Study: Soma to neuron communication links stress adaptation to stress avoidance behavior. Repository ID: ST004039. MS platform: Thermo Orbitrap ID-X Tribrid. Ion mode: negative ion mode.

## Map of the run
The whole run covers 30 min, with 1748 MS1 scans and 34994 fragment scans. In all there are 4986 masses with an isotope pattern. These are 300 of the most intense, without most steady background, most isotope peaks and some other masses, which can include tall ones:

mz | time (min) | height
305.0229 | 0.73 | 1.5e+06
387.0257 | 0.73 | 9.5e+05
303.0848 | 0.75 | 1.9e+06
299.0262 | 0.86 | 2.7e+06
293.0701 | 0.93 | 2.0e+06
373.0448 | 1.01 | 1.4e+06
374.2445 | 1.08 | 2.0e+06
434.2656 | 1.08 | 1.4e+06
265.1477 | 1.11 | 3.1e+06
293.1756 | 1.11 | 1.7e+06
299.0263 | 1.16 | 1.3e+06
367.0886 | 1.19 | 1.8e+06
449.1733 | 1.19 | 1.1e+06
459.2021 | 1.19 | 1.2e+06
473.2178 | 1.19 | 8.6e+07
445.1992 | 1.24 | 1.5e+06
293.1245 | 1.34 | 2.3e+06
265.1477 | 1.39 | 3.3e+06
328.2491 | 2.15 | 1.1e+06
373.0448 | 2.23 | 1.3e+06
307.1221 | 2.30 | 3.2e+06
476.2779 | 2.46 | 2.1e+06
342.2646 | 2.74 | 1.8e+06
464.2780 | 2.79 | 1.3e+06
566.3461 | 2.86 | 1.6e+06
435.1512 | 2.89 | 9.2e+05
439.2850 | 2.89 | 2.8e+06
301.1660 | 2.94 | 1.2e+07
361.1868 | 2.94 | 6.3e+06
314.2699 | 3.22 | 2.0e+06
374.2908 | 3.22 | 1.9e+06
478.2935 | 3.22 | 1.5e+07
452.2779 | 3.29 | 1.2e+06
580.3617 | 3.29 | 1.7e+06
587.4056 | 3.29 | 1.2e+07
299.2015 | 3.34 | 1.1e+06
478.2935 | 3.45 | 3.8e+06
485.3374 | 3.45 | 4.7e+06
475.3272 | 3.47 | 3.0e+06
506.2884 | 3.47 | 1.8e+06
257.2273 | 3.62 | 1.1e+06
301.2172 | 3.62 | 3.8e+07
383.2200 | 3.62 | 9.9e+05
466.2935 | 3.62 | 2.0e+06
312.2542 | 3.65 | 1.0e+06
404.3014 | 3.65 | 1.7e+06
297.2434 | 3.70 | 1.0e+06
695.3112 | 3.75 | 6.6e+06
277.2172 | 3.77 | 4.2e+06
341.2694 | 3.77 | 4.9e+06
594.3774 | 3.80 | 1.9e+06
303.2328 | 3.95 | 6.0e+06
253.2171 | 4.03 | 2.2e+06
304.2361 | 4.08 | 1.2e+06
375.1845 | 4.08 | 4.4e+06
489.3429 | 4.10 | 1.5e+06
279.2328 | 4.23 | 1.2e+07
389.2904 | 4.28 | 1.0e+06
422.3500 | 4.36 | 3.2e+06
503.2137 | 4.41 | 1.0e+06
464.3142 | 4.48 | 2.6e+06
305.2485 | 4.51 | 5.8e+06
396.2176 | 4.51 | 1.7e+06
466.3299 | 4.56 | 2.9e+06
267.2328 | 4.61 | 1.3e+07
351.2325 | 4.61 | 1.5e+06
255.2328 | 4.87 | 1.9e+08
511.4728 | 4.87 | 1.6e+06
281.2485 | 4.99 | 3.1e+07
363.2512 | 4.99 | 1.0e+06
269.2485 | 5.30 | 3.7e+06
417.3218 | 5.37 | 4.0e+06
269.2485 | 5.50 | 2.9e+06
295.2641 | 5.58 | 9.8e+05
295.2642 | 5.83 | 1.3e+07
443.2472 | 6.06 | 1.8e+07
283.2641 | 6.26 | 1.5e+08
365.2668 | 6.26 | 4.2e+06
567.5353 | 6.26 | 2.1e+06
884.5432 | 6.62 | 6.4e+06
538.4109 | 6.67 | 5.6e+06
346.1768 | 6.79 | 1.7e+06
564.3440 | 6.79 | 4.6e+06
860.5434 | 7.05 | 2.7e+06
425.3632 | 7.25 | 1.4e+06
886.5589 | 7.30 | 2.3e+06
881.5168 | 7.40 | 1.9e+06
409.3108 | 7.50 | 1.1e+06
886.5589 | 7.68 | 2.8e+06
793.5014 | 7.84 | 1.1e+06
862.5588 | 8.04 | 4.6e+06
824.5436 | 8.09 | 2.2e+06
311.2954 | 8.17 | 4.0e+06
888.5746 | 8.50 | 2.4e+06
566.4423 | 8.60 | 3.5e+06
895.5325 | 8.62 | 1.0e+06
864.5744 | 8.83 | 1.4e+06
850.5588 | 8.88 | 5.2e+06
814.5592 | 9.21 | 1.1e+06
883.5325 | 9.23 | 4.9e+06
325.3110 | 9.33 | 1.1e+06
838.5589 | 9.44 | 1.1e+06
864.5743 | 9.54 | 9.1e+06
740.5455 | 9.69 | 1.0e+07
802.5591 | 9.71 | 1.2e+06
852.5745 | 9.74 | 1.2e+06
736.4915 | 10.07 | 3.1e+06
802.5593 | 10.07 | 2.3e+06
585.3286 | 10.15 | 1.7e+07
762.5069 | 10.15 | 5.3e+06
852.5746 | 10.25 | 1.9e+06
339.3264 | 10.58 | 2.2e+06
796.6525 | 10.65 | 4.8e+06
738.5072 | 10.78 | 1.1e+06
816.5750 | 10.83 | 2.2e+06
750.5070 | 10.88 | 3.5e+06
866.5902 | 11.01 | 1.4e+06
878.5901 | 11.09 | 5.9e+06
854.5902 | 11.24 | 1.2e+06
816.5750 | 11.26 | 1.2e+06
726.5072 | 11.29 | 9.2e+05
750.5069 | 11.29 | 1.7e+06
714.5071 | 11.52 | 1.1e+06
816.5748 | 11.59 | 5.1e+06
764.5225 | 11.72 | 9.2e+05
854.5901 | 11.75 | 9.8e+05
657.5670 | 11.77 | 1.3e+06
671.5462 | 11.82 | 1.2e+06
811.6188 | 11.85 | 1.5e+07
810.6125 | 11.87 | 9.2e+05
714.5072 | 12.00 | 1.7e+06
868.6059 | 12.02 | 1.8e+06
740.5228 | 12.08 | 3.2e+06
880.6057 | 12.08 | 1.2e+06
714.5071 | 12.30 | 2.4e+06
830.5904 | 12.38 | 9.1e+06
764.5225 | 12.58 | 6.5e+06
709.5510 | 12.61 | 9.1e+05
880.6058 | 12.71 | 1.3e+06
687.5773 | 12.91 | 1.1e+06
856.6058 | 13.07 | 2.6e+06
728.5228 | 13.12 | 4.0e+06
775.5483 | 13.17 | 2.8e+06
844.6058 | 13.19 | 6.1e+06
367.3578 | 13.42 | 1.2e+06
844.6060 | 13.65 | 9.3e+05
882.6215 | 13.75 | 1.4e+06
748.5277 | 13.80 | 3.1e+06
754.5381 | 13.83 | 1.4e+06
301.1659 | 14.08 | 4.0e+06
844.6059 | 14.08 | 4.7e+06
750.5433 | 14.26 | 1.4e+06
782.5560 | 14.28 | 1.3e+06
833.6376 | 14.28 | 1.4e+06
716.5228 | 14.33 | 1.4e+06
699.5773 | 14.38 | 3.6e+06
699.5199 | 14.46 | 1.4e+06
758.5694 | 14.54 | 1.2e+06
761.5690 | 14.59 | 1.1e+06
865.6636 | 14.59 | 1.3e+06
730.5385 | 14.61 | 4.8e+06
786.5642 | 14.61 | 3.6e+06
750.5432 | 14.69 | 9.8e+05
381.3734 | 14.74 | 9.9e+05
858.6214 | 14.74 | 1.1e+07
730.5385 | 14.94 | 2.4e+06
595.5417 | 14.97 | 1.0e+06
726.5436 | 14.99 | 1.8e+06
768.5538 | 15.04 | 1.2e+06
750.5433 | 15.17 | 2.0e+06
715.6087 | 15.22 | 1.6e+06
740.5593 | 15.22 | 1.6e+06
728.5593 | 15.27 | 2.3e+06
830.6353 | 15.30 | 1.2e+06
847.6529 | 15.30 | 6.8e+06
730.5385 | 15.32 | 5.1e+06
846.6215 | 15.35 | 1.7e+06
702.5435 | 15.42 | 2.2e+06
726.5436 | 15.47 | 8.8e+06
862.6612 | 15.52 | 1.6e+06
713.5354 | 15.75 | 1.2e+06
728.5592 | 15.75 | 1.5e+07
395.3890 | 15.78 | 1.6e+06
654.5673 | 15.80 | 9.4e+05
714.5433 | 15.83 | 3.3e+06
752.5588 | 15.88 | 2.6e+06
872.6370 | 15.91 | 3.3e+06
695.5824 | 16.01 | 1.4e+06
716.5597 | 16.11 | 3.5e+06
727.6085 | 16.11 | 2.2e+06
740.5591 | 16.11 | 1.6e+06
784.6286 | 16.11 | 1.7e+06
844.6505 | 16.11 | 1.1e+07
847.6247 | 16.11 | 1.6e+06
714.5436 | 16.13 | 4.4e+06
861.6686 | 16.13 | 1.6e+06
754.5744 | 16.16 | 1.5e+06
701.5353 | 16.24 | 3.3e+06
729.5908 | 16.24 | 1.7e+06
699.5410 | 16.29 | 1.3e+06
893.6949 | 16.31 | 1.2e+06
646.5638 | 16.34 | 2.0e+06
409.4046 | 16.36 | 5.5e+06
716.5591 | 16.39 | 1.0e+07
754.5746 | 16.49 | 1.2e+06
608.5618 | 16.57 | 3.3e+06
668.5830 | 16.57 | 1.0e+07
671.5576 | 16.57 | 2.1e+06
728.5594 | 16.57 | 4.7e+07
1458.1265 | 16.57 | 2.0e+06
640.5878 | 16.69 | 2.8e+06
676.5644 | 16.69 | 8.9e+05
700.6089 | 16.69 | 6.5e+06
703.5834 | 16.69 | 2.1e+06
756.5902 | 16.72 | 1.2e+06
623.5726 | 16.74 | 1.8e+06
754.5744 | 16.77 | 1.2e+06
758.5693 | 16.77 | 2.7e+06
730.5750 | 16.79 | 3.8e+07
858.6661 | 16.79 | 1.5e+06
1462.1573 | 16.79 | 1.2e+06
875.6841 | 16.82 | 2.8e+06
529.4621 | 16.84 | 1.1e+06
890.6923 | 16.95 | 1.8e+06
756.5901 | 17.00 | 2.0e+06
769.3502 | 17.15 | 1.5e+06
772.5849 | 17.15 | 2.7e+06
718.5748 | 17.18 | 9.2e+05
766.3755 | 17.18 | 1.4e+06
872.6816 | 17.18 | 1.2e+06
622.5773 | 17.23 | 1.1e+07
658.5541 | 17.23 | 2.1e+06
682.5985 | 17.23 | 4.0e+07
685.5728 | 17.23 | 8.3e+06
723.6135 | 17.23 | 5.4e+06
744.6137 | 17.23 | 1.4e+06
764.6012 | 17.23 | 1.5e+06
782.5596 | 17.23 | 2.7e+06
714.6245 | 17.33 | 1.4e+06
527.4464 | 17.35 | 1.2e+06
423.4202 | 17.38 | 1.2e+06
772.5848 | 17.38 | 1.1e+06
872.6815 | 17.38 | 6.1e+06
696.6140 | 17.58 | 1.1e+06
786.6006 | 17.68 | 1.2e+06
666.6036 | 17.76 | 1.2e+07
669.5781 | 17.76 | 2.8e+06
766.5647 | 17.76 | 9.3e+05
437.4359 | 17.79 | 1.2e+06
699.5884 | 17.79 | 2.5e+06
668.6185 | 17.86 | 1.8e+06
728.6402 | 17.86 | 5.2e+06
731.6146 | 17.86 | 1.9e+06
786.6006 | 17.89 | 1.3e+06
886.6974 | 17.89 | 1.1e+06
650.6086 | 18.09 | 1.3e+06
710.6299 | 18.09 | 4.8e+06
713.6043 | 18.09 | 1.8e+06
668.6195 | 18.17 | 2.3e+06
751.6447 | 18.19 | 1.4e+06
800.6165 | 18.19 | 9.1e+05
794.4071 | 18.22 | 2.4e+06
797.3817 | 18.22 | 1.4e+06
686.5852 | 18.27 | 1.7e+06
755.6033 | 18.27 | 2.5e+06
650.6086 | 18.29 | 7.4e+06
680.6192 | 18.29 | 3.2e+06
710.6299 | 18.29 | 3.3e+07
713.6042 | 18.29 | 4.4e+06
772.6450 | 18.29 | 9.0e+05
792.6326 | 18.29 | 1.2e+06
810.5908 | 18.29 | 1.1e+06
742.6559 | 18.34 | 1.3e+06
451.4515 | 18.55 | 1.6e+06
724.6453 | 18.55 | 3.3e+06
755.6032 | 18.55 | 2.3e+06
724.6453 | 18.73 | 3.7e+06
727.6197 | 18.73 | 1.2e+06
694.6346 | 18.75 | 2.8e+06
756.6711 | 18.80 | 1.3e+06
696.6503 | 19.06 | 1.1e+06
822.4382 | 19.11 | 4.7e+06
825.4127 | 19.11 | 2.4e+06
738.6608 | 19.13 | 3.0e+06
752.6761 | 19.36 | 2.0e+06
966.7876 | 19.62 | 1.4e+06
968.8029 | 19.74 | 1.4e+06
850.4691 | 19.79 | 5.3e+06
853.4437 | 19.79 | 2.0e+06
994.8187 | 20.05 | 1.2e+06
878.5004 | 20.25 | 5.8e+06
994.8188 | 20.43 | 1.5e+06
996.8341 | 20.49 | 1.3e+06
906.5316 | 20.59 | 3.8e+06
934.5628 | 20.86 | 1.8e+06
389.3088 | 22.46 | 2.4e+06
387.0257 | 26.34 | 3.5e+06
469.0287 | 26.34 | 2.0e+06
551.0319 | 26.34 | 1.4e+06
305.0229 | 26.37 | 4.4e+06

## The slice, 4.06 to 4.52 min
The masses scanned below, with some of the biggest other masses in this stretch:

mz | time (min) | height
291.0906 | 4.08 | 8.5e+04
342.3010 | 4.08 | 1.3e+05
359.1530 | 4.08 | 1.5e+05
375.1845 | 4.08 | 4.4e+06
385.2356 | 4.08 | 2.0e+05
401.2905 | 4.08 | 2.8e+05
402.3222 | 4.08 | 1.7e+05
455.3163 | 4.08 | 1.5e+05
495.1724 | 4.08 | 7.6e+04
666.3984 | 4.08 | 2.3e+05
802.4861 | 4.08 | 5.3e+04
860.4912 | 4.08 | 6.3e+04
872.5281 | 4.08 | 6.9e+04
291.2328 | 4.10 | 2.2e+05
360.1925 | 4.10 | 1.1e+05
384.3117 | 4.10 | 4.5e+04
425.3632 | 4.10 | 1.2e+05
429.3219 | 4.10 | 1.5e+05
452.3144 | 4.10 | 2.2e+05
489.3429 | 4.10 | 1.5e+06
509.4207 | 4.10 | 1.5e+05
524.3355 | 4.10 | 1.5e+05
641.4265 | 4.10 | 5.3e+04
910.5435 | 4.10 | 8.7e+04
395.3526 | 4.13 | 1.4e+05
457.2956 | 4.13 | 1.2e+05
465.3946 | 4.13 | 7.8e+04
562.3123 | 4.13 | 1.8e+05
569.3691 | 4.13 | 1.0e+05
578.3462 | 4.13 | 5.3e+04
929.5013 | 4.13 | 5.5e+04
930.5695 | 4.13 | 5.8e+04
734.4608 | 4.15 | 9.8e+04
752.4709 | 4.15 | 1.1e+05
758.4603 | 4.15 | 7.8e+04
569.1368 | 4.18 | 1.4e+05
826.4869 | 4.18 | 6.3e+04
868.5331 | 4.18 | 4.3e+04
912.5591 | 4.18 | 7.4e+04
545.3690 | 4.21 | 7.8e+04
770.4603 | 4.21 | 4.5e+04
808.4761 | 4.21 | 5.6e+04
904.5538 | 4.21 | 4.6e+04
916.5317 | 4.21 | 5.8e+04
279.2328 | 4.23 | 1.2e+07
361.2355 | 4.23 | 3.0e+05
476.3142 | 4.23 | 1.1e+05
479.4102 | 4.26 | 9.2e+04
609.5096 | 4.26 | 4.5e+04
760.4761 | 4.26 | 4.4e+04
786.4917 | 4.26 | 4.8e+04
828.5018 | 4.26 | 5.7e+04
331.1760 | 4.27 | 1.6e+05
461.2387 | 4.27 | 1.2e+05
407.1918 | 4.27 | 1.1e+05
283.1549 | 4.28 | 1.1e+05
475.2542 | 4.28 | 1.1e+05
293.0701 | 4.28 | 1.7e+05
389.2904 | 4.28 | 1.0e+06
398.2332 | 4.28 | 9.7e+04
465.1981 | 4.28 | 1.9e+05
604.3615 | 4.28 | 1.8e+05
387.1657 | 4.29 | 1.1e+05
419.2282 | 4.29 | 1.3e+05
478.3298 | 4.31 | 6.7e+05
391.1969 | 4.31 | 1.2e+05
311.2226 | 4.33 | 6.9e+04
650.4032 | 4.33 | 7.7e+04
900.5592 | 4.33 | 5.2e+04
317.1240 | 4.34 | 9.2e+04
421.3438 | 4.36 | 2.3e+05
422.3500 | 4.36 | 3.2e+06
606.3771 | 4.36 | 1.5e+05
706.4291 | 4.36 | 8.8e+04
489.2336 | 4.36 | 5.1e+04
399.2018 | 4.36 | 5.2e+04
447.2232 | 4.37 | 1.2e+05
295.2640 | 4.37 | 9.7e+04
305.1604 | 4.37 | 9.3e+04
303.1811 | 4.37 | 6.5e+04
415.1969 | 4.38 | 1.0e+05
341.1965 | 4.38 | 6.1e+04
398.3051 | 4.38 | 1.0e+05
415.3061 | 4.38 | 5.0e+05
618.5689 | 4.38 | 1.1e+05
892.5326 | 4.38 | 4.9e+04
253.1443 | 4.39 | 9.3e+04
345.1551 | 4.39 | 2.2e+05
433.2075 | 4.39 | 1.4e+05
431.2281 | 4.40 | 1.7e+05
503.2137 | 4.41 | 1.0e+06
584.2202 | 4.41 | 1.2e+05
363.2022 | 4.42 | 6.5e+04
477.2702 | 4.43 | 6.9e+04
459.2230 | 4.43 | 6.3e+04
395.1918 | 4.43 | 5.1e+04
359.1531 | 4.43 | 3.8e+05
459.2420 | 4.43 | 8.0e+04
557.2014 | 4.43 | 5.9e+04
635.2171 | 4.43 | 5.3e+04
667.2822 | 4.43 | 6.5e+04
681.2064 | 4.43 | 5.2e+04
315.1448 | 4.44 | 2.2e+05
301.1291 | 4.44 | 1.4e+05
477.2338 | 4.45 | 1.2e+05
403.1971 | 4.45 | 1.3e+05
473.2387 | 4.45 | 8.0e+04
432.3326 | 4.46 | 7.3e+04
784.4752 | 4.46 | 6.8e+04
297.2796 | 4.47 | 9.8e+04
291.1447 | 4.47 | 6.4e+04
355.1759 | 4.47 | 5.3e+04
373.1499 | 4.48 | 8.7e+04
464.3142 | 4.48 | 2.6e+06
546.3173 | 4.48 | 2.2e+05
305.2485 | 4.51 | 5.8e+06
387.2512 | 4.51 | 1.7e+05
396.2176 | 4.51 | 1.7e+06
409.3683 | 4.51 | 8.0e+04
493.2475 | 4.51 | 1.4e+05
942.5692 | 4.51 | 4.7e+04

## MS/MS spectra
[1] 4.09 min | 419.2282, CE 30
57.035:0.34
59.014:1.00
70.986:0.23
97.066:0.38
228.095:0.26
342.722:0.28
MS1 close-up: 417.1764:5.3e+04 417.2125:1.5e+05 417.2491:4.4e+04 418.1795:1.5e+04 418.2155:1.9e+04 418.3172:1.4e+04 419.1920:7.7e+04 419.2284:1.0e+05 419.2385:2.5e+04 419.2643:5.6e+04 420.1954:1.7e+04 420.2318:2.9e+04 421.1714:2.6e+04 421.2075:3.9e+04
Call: Ion formula probably C20H35O9-. The spectrum may be mixed.
Assigned peaks:
m/z 228.095 C18H12-•
m/z 97.066 C6H9O-
m/z 59.014 C2H3O2-
m/z 57.035 C3H5O-

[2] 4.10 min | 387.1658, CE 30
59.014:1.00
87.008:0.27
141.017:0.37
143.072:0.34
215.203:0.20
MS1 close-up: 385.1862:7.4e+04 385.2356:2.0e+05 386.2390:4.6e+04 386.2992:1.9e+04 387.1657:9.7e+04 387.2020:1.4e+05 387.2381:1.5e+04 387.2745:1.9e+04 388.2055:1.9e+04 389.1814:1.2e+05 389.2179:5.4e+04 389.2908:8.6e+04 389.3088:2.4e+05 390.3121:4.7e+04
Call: Ion formula probably C18H27O9-. The spectrum may be mixed.
Assigned peaks:
m/z 143.072 C7H11O3-
m/z 87.008 C3H3O3-
m/z 59.014 C2H3O2-

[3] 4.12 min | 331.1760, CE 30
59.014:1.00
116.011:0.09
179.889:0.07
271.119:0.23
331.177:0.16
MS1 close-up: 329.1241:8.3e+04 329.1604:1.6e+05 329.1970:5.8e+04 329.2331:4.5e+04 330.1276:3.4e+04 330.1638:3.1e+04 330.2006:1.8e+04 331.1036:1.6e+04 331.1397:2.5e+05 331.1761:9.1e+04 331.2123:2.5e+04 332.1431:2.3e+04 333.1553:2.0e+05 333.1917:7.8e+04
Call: Ion formula probably C16H27O7-. The spectrum may be mixed.
Assigned peaks:
m/z 331.177 C16H27O7- precursor
m/z 271.119 C13H19O6- loss of C3H8O
m/z 59.014 C2H3O2-

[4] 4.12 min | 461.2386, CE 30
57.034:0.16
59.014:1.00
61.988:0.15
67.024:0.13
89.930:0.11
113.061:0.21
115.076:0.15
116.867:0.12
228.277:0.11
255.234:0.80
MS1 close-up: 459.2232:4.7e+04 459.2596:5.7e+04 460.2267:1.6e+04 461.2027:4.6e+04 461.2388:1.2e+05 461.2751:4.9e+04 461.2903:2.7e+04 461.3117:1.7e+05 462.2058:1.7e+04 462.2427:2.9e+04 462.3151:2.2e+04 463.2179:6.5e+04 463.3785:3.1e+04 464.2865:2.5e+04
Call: The ion is C22H37O10-. A better scan would help confirm this. The spectrum may be mixed.
Assigned peaks:
m/z 115.076 C6H11O2-
m/z 113.061 C6H9O2-
m/z 59.014 C2H3O2-
m/z 57.034 C3H5O-

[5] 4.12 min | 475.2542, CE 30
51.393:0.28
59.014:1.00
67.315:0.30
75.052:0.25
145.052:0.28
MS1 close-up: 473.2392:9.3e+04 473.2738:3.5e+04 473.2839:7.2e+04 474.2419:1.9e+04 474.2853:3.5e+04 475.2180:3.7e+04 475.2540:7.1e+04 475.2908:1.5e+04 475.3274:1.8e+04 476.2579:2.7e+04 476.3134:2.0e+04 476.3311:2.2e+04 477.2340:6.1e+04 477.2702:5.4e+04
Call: The ion is C23H39O10-. This ion alone may not settle the call.

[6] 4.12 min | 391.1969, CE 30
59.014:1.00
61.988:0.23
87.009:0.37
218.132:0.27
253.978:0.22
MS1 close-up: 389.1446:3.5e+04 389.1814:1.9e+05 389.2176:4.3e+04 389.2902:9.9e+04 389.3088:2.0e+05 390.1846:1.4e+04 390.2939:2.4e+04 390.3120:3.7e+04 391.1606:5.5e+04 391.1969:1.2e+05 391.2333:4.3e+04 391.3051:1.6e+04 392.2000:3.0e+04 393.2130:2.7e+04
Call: Ion formula probably C18H31O9-.
Assigned peaks:
m/z 87.009 C3H3O3-
m/z 59.014 C2H3O2-

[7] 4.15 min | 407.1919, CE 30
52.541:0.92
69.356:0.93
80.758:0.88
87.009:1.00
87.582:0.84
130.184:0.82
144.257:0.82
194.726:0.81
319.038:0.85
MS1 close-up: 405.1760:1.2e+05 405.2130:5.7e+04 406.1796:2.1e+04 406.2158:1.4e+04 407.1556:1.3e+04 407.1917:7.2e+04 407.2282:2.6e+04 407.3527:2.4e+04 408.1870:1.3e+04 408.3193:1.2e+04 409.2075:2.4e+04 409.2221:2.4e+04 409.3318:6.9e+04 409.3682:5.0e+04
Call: Ion formula probably C18H31O10-. A better scan would help confirm this. Some main peaks are unassigned, so the spectrum may be mixed.

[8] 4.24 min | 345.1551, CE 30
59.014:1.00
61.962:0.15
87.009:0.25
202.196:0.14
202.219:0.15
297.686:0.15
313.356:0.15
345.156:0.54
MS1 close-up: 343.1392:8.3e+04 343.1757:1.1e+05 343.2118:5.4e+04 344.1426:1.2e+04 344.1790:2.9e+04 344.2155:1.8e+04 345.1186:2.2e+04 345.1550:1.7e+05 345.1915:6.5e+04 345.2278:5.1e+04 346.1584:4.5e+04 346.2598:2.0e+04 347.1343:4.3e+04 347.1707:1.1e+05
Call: Ion formula probably C16H25O8-.
Assigned peaks:
m/z 345.156 C16H25O8- precursor
m/z 87.009 C3H3O3-
m/z 59.014 C2H3O2-

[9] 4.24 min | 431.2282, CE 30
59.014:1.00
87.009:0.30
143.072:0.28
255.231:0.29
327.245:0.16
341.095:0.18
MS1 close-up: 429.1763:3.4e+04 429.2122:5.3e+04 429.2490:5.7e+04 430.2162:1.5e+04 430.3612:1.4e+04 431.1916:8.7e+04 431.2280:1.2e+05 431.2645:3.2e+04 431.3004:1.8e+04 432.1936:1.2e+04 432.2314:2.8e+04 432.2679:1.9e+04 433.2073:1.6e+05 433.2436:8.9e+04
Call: Ion formula probably C21H35O9-. The spectrum may be mixed.
Assigned peaks:
m/z 143.072 C7H11O3-
m/z 87.009 C3H3O3-
m/z 59.014 C2H3O2-

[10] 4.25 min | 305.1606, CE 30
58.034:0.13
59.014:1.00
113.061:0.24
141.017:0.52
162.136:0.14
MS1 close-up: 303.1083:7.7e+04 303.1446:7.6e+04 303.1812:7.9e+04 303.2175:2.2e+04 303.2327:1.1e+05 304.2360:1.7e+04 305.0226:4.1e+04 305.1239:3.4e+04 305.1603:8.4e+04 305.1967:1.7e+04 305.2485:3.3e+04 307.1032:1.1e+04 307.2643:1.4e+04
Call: Ion formula probably C14H25O7-. A better scan would help confirm this. The spectrum may be mixed.
Assigned peaks:
m/z 113.061 C6H9O2-
m/z 59.014 C2H3O2-

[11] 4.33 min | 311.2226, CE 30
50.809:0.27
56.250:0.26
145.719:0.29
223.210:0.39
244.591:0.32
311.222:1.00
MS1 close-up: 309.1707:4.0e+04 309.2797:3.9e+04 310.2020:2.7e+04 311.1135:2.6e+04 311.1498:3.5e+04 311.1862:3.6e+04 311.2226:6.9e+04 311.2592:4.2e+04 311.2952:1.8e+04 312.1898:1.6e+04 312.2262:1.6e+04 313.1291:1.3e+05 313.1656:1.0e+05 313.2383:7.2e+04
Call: The ion is C18H31O4-. A better scan would help confirm this. The spectrum may be mixed.

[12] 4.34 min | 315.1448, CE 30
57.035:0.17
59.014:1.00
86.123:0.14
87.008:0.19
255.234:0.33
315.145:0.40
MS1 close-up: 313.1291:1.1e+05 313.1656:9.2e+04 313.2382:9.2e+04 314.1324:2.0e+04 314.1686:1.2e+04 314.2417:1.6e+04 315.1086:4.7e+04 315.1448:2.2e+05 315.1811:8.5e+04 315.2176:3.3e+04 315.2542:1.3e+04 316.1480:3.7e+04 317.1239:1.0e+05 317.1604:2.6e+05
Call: Ion formula probably C15H23O7-. A better scan would help confirm this.
Assigned peaks:
m/z 315.145 C15H23O7- precursor
m/z 87.008 C3H3O3-
m/z 59.014 C2H3O2-
m/z 57.035 C3H5O-

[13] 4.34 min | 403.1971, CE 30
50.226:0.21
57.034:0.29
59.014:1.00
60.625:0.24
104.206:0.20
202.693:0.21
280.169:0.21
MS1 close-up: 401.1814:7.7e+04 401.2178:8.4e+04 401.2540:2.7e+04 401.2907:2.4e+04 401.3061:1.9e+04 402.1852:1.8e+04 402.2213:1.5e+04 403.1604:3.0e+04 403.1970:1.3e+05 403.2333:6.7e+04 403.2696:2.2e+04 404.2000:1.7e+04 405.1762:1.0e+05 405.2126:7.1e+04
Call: Ion formula probably C19H31O9-.
Assigned peaks:
m/z 59.014 C2H3O2-
m/z 57.034 C3H5O-

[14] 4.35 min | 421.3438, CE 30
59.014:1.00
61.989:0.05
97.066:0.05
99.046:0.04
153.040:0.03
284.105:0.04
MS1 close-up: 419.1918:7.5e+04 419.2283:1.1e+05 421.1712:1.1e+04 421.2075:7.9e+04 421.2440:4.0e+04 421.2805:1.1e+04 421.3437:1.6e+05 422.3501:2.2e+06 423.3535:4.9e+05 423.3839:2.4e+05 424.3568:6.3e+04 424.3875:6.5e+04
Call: Not annotated.

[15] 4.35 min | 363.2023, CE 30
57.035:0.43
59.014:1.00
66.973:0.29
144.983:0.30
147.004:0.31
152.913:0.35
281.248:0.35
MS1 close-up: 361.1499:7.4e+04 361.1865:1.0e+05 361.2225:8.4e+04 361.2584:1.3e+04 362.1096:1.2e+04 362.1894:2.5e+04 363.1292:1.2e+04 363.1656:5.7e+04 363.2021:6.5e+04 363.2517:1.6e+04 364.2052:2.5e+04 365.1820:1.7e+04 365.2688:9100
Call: Ion formula probably C17H31O8-. A better scan would help confirm this. Some main peaks are unassigned, so the spectrum may be mixed. The spectrum may be mixed.

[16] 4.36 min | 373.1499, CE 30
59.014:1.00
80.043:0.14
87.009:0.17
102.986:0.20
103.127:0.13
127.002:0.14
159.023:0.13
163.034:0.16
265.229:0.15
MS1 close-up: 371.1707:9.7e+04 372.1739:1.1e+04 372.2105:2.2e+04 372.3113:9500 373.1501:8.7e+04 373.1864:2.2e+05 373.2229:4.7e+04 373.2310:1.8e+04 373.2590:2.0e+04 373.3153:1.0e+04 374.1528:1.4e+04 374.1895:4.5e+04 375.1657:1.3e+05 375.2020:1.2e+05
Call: Ion formula probably C17H25O9-. The spectrum may be mixed.
Assigned peaks:
m/z 87.009 C3H3O3-
m/z 59.014 C2H3O2-

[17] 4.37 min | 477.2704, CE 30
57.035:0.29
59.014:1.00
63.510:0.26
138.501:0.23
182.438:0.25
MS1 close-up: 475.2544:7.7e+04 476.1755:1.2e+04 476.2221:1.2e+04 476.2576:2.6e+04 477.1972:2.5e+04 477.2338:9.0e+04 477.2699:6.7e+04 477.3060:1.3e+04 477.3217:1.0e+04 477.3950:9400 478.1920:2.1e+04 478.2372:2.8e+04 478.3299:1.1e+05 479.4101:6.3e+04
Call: Ion formula probably C23H41O10-. This ion alone may not settle the call. The spectrum may be mixed.
Assigned peaks:
m/z 59.014 C2H3O2-
m/z 57.035 C3H5O-

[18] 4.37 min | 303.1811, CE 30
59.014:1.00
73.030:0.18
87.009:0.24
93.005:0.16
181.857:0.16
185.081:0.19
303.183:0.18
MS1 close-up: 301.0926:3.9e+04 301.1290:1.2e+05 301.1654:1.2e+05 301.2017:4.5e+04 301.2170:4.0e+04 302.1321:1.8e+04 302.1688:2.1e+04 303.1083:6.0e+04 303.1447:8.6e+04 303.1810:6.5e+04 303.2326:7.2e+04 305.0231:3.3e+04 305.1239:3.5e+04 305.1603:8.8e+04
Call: Ion formula probably C15H27O6-. The spectrum may be mixed.
Assigned peaks:
m/z 303.183 C15H27O6- precursor
m/z 185.081 C9H13O4-
m/z 87.009 C3H3O3-
m/z 73.030 C3H5O2-
m/z 59.014 C2H3O2-

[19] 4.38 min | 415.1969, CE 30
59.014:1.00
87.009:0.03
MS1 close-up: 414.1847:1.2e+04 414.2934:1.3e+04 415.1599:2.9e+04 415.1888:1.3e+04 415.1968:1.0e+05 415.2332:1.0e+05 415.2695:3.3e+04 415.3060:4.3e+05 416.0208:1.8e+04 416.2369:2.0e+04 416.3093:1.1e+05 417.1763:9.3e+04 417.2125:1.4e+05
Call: Ion formula probably C20H31O9-. The spectrum may be mixed.
Assigned peaks:
m/z 59.014 C2H3O2-

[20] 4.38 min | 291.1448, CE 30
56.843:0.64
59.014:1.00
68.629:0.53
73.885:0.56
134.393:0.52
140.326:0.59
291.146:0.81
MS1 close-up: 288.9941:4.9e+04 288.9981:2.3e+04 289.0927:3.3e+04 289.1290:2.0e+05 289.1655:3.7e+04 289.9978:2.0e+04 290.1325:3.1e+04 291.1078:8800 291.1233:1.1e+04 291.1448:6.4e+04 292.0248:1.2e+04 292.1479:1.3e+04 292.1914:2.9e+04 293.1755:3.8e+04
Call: The ion is C13H23O7-. This ion alone may not settle the call. Some main peaks are unassigned, so the spectrum may be mixed.

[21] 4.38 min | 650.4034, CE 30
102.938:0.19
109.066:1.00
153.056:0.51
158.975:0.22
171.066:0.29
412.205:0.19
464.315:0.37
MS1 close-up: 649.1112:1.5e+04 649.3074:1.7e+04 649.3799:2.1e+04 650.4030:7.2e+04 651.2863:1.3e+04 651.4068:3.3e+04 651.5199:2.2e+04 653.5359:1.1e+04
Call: Unknown.

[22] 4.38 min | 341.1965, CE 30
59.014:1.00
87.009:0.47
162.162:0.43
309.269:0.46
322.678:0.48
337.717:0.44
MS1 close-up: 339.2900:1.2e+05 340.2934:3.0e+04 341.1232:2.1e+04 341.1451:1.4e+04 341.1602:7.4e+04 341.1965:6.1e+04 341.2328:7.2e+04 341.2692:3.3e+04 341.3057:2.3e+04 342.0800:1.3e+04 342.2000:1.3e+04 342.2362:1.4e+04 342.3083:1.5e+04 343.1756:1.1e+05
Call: Ion formula probably C18H29O6-. The spectrum may be mixed.

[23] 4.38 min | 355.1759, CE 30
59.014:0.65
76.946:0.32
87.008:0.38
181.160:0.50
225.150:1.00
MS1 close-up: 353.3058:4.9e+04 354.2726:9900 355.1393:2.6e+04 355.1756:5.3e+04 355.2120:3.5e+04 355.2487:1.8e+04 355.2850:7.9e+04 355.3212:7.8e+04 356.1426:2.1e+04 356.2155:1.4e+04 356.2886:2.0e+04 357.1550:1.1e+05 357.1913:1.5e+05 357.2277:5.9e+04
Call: Ion formula probably C18H27O7-. The spectrum may be mixed.
Assigned peaks:
m/z 225.150 C13H21O3-
m/z 181.160 C12H21O-
m/z 87.008 C3H3O3-
m/z 59.014 C2H3O2-

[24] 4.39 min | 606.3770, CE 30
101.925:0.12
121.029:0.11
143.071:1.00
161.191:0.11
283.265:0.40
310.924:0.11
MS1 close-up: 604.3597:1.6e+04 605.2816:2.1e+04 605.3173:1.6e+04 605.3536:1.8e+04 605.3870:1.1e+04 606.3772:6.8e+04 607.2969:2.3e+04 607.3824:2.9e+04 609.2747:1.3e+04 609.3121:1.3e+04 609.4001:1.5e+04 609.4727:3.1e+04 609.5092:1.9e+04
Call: A weak lead: PE 25:1;O, C30H58NO9P, [M-H]-. A better scan would help confirm this.
Assigned peaks:
m/z 283.265 C18H35O2-
m/z 143.071 C7H11O3-
m/z 121.029 C7H5O2-

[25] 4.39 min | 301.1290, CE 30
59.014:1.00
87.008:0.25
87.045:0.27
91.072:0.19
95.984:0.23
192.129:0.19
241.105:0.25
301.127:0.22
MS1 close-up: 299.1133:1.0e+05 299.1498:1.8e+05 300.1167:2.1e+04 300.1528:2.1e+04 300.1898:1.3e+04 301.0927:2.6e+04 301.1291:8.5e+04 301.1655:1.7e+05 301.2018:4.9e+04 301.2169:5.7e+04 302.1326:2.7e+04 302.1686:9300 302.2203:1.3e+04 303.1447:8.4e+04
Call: Ion formula probably C14H21O7-. The spectrum may be mixed.
Assigned peaks:
m/z 301.127 C14H21O7- precursor
m/z 87.045 C4H7O2-
m/z 87.008 C3H3O3-
m/z 59.014 C2H3O2-

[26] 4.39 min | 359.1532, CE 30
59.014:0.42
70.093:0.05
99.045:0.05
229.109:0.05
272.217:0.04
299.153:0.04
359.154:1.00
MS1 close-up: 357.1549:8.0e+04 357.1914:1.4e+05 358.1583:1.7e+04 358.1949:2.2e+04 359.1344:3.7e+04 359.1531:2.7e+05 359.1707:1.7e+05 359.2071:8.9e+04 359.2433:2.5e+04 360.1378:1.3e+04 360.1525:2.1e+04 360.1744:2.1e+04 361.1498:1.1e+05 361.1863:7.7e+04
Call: Candidate ion formulas, none certain: C17H27O6S-, score 0.09. The spectrum may be mixed.

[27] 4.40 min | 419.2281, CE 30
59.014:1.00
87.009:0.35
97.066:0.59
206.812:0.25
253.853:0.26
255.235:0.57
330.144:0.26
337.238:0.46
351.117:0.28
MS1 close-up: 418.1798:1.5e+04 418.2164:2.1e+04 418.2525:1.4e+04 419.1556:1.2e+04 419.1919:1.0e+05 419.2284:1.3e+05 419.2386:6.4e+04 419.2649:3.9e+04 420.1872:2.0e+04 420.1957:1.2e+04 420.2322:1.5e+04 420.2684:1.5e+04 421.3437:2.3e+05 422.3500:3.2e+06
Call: Ion formula probably C20H35O9-. A better scan would help confirm this. The spectrum may be mixed.

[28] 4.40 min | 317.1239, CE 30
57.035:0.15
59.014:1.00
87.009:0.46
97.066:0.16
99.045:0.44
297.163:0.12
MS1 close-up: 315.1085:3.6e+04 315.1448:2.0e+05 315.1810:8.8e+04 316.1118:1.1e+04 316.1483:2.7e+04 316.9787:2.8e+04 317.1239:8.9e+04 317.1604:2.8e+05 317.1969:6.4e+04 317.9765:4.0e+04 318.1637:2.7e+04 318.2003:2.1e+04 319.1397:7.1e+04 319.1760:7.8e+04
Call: Ion formula probably C14H21O8-. The spectrum may be mixed.
Assigned peaks:
m/z 99.045 C5H7O2-
m/z 97.066 C6H9O-
m/z 87.009 C3H3O3-
m/z 59.014 C2H3O2-
m/z 57.035 C3H5O-

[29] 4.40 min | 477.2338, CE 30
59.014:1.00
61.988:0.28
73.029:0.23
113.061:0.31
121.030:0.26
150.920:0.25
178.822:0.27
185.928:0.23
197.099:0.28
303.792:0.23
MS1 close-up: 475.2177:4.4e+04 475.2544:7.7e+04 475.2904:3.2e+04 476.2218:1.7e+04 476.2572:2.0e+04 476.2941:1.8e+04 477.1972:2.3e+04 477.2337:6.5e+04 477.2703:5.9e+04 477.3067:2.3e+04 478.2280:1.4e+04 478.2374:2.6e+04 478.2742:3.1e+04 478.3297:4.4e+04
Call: Ion formula probably C22H37O11-. A better scan would help confirm this. The spectrum may be mixed.
Assigned peaks:
m/z 121.030 C7H5O2-
m/z 113.061 C6H9O2-
m/z 73.029 C3H5O2-
m/z 59.014 C2H3O2-

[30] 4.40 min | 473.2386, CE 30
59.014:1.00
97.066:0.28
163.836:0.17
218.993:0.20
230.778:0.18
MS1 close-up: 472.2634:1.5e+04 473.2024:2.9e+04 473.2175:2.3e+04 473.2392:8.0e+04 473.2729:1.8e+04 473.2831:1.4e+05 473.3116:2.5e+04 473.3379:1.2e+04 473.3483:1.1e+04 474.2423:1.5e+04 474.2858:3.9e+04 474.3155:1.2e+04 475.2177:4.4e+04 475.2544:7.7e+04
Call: Ion formula probably C23H37O10-. The spectrum may be mixed.
Assigned peaks:
m/z 97.066 C6H9O-
m/z 59.014 C2H3O2-

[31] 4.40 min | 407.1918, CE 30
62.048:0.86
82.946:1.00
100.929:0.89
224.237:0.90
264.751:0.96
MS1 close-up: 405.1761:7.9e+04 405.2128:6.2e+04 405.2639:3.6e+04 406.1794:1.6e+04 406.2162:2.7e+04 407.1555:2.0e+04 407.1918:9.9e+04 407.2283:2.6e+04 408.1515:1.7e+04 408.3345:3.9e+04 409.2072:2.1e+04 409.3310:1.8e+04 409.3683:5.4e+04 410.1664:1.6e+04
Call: Ion formula probably C18H31O10-. A better scan would help confirm this. Some main peaks are unassigned, so the spectrum may be mixed.

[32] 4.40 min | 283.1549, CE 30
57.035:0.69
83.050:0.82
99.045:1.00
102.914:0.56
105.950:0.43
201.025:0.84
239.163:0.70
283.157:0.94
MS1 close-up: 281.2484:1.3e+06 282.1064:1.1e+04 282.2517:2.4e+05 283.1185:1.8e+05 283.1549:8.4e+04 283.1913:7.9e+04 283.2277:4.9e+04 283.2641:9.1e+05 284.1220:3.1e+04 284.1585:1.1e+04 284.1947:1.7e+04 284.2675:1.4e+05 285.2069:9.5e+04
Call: The ion is C15H23O5-. A better scan would help confirm this. The spectrum may be mixed.

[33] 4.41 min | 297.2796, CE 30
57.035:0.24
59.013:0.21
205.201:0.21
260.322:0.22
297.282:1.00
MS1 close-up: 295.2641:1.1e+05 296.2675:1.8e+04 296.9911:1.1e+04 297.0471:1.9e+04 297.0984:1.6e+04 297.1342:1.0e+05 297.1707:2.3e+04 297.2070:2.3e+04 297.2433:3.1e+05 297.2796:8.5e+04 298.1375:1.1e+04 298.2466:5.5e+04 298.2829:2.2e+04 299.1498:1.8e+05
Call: Ion formula probably C19H37O2-. The spectrum may be mixed.
Assigned peaks:
m/z 297.282 C19H37O2- precursor
m/z 59.013 C2H3O2-
m/z 57.035 C3H5O-

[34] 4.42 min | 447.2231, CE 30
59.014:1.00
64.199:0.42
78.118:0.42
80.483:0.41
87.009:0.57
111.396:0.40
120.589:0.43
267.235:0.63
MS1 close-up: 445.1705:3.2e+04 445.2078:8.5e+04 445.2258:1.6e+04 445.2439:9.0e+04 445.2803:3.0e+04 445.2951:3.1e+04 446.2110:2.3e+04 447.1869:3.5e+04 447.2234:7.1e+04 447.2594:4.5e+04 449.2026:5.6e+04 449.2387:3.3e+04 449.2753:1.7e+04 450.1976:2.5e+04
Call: The ion is C21H35O10-. A better scan would help confirm this. The spectrum may be mixed.

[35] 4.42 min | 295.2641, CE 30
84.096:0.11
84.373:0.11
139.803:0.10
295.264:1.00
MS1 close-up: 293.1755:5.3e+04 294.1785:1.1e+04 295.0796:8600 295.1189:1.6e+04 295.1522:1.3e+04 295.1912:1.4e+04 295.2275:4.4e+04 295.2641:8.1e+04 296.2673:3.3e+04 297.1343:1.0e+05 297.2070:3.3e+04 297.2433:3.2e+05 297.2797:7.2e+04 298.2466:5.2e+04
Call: Ion formula probably C19H35O2-. A better scan would help confirm this. The spectrum may be mixed.

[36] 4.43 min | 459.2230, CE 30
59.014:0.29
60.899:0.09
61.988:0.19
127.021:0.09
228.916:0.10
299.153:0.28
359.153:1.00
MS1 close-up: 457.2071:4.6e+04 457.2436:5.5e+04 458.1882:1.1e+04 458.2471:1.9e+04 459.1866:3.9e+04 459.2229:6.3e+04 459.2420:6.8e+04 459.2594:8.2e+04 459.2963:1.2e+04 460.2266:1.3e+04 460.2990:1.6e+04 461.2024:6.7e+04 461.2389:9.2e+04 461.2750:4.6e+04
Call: Ion formula probably C22H35O10-. This ion alone may not settle the call. The spectrum may be mixed.

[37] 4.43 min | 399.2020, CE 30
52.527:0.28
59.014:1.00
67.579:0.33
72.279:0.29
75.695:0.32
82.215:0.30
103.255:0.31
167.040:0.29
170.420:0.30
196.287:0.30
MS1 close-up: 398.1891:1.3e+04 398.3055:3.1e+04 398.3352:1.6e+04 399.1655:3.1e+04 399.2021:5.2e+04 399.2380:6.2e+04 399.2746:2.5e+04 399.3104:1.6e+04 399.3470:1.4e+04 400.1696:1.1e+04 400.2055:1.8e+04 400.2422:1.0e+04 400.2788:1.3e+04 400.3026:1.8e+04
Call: Ion formula probably C20H31O8-. A better scan would help confirm this. Some main peaks are unassigned, so the spectrum may be mixed. The spectrum may be mixed.

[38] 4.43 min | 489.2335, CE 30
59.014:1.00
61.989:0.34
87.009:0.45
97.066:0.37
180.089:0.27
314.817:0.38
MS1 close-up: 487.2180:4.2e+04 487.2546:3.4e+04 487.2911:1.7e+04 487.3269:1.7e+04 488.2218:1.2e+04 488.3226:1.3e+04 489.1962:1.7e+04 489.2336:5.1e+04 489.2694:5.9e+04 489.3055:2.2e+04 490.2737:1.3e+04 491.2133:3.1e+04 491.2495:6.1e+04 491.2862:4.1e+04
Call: Ion formula probably C23H37O11-. This ion alone may not settle the call. The spectrum may be mixed.
Assigned peaks:
m/z 97.066 C6H9O-
m/z 87.009 C3H3O3-
m/z 59.014 C2H3O2-

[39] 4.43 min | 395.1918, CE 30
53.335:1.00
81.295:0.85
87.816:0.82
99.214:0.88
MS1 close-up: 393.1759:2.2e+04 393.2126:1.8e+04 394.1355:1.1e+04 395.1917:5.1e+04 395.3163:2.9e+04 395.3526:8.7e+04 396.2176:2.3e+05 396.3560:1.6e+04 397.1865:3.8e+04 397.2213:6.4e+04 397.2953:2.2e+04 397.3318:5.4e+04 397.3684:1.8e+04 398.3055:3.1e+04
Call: Ion formula probably C17H31O10-. This ion alone may not settle the call. The spectrum may be mixed.

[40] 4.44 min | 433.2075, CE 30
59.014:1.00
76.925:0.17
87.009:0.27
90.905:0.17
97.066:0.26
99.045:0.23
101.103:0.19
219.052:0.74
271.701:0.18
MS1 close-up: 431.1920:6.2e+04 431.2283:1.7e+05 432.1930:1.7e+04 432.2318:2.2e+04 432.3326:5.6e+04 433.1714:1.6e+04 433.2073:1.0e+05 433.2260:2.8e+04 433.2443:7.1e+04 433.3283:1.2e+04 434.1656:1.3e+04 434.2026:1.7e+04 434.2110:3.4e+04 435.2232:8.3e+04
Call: Ion formula probably C20H33O10-. A better scan would help confirm this. The spectrum may be mixed.
Assigned peaks:
m/z 219.052 C8H11O7-
m/z 99.045 C5H7O2-
m/z 97.066 C6H9O-
m/z 87.009 C3H3O3-
m/z 59.014 C2H3O2-

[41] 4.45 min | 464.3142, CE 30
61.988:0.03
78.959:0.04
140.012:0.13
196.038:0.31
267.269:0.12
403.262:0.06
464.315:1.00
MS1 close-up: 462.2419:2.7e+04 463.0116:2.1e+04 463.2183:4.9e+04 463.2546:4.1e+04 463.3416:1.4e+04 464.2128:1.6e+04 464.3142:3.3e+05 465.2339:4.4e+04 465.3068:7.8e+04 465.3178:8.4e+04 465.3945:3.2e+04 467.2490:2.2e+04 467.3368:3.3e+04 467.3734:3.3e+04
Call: The ion is C23H47NO6P-. Class: Glycerophospholipids.
Assigned peaks:
m/z 464.315 C23H47NO6P- precursor
m/z 403.262 C21H40O5P- loss of C2H7NO
m/z 267.269 C18H35O-
m/z 196.038 C5H11NO5P-
m/z 140.012 C2H7NO4P-
m/z 78.959 O3P-

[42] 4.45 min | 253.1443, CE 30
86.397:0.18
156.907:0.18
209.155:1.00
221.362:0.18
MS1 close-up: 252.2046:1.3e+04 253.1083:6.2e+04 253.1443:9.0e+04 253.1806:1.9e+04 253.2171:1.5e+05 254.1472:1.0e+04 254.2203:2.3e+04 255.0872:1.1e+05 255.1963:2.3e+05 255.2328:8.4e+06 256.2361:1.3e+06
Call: Ion C14H21O4-, likely [M-H]- of C14H22O4; structure open. A better scan would help confirm this. The spectrum may be mixed.
Candidates for C14H22O4 [M-H]-, with the chance of each:
C=C1C(=O)OC(CCCCCCCC)C1C(=O)O 23%
4-methyl-2-octyl-5-oxo-2H-furan-3-carboxylic acid, CCCCCCCCC1OC(=O)C(C)=C1C(=O)O 3%
other 74%
Assigned peaks:
m/z 209.155 C13H21O2- loss of CO2

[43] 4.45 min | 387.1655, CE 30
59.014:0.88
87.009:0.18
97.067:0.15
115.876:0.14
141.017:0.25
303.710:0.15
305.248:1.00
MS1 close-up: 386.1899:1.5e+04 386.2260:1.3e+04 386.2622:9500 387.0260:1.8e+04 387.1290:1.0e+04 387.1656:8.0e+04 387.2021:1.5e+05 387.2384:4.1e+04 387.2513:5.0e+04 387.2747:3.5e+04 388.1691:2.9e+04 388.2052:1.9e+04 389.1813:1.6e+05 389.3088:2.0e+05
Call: The ion is C18H27O9-. A better scan would help confirm this. Some main peaks are unassigned, so the spectrum may be mixed. The spectrum may be mixed.

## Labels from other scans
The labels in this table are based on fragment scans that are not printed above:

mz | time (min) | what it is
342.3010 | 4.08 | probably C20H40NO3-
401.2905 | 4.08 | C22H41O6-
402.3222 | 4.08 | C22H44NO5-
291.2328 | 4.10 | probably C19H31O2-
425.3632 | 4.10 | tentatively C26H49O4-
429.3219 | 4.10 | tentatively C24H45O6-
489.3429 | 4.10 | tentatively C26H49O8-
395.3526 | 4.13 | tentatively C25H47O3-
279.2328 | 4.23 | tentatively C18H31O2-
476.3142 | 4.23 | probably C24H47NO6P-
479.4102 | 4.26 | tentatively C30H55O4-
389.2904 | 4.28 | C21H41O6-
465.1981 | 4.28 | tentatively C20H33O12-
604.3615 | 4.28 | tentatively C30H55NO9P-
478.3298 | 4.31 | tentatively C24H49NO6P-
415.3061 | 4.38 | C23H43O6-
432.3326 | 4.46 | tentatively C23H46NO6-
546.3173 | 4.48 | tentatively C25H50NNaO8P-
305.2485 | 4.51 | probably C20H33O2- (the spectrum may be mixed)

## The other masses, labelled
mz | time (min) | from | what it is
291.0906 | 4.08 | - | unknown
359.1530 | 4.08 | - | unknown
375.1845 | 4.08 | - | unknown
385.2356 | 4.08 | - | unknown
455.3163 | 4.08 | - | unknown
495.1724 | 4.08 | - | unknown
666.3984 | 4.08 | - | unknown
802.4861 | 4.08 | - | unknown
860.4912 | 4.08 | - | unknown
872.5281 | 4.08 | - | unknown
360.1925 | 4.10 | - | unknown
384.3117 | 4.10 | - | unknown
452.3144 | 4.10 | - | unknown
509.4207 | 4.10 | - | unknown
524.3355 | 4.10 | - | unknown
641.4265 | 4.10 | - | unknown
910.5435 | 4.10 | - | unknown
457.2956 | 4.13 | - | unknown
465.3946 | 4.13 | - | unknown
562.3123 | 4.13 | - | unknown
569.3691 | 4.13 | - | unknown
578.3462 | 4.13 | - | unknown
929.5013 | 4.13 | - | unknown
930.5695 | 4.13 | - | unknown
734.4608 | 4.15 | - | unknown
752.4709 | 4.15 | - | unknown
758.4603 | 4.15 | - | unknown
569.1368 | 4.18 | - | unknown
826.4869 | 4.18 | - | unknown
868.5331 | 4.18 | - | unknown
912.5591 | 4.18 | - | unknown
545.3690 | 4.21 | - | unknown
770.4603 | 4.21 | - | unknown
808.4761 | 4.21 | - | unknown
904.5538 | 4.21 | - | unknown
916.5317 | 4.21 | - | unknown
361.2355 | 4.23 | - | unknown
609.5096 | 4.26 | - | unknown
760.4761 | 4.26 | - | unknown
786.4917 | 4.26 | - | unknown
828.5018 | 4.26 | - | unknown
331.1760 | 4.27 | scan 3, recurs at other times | tentatively C16H27O7- (the spectrum may be mixed) (perhaps background, or a peak's tail)
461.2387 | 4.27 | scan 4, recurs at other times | probably C22H37O10- (the spectrum may be mixed) (perhaps background, or a peak's tail)
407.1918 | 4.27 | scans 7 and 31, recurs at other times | tentatively C18H31O10- (the spectrum may be mixed) (perhaps background, or a peak's tail)
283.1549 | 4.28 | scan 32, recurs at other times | probably C15H23O5- (the spectrum may be mixed) (perhaps background, or a peak's tail)
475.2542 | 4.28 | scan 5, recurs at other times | probably C23H39O10- (perhaps background, or a peak's tail)
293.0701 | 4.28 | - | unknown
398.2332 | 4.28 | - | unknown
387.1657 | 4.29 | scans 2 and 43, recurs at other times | tentatively C18H27O9- (the spectrum may be mixed) (perhaps background, or a peak's tail)
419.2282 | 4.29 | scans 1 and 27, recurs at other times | tentatively C20H35O9- (the spectrum may be mixed) (perhaps background, or a peak's tail)
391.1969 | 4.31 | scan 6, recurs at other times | tentatively C18H31O9- (perhaps background, or a peak's tail)
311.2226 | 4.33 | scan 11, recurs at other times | probably C18H31O4- (the spectrum may be mixed) (perhaps background, or a peak's tail)
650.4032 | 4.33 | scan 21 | unknown
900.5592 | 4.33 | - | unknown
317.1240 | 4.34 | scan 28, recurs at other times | tentatively C14H21O8- (the spectrum may be mixed) (perhaps background, or a peak's tail)
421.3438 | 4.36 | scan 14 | unknown
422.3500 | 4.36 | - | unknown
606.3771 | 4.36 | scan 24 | tentatively PE 25:1;O, C30H58NO9P [M-H]-
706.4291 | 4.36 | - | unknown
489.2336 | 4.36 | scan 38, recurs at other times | tentatively C23H37O11- (the spectrum may be mixed) (perhaps background, or a peak's tail)
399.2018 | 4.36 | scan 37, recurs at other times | tentatively C20H31O8- (the spectrum may be mixed) (perhaps background, or a peak's tail)
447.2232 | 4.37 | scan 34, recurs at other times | probably C21H35O10- (the spectrum may be mixed) (perhaps background, or a peak's tail)
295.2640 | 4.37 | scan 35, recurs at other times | tentatively C19H35O2- (the spectrum may be mixed) (perhaps background, or a peak's tail)
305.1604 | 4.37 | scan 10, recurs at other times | tentatively C14H25O7- (the spectrum may be mixed) (perhaps background, or a peak's tail)
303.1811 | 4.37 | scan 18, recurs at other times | tentatively C15H27O6- (the spectrum may be mixed) (perhaps background, or a peak's tail)
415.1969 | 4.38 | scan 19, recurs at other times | tentatively C20H31O9- (the spectrum may be mixed) (perhaps background, or a peak's tail)
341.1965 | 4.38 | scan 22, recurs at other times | tentatively C18H29O6- (the spectrum may be mixed) (perhaps background, or a peak's tail)
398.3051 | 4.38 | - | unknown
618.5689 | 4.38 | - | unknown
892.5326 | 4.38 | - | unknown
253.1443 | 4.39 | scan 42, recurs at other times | probably C14H22O4 [M-H]- (the spectrum may be mixed) (perhaps background, or a peak's tail)
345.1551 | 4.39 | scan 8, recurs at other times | tentatively C16H25O8- (perhaps background, or a peak's tail)
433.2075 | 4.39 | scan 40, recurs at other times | tentatively C20H33O10- (the spectrum may be mixed) (perhaps background, or a peak's tail)
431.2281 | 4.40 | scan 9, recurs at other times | tentatively C21H35O9- (the spectrum may be mixed) (perhaps background, or a peak's tail)
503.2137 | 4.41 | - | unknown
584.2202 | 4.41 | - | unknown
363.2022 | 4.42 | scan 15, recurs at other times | tentatively C17H31O8- (the spectrum may be mixed) (perhaps background, or a peak's tail)
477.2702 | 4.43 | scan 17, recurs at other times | tentatively C23H41O10- (the spectrum may be mixed) (perhaps background, or a peak's tail)
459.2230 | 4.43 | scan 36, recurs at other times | tentatively C22H35O10- (the spectrum may be mixed) (perhaps background, or a peak's tail)
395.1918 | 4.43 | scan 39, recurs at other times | tentatively C17H31O10- (the spectrum may be mixed) (perhaps background, or a peak's tail)
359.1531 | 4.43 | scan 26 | unknown
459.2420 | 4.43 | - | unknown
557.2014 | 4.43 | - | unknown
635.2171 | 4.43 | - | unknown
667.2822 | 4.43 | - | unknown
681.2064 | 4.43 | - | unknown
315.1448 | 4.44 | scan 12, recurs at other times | tentatively C15H23O7- (perhaps background, or a peak's tail)
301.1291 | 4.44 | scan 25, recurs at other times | tentatively C14H21O7- (the spectrum may be mixed) (perhaps background, or a peak's tail)
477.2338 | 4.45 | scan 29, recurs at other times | tentatively C22H37O11- (the spectrum may be mixed) (perhaps background, or a peak's tail)
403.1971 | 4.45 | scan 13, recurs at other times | tentatively C19H31O9- (perhaps background, or a peak's tail)
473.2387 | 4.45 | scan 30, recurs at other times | tentatively C23H37O10- (the spectrum may be mixed) (perhaps background, or a peak's tail)
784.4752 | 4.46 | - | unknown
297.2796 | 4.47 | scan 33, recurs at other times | tentatively C19H37O2- (the spectrum may be mixed) (perhaps background, or a peak's tail)
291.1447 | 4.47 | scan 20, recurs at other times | probably C13H23O7- (the spectrum may be mixed) (perhaps background, or a peak's tail)
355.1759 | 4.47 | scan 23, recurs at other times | tentatively C18H27O7- (the spectrum may be mixed) (perhaps background, or a peak's tail)
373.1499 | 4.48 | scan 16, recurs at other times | tentatively C17H25O9- (the spectrum may be mixed) (perhaps background, or a peak's tail)
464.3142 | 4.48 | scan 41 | C23H47NO6P-
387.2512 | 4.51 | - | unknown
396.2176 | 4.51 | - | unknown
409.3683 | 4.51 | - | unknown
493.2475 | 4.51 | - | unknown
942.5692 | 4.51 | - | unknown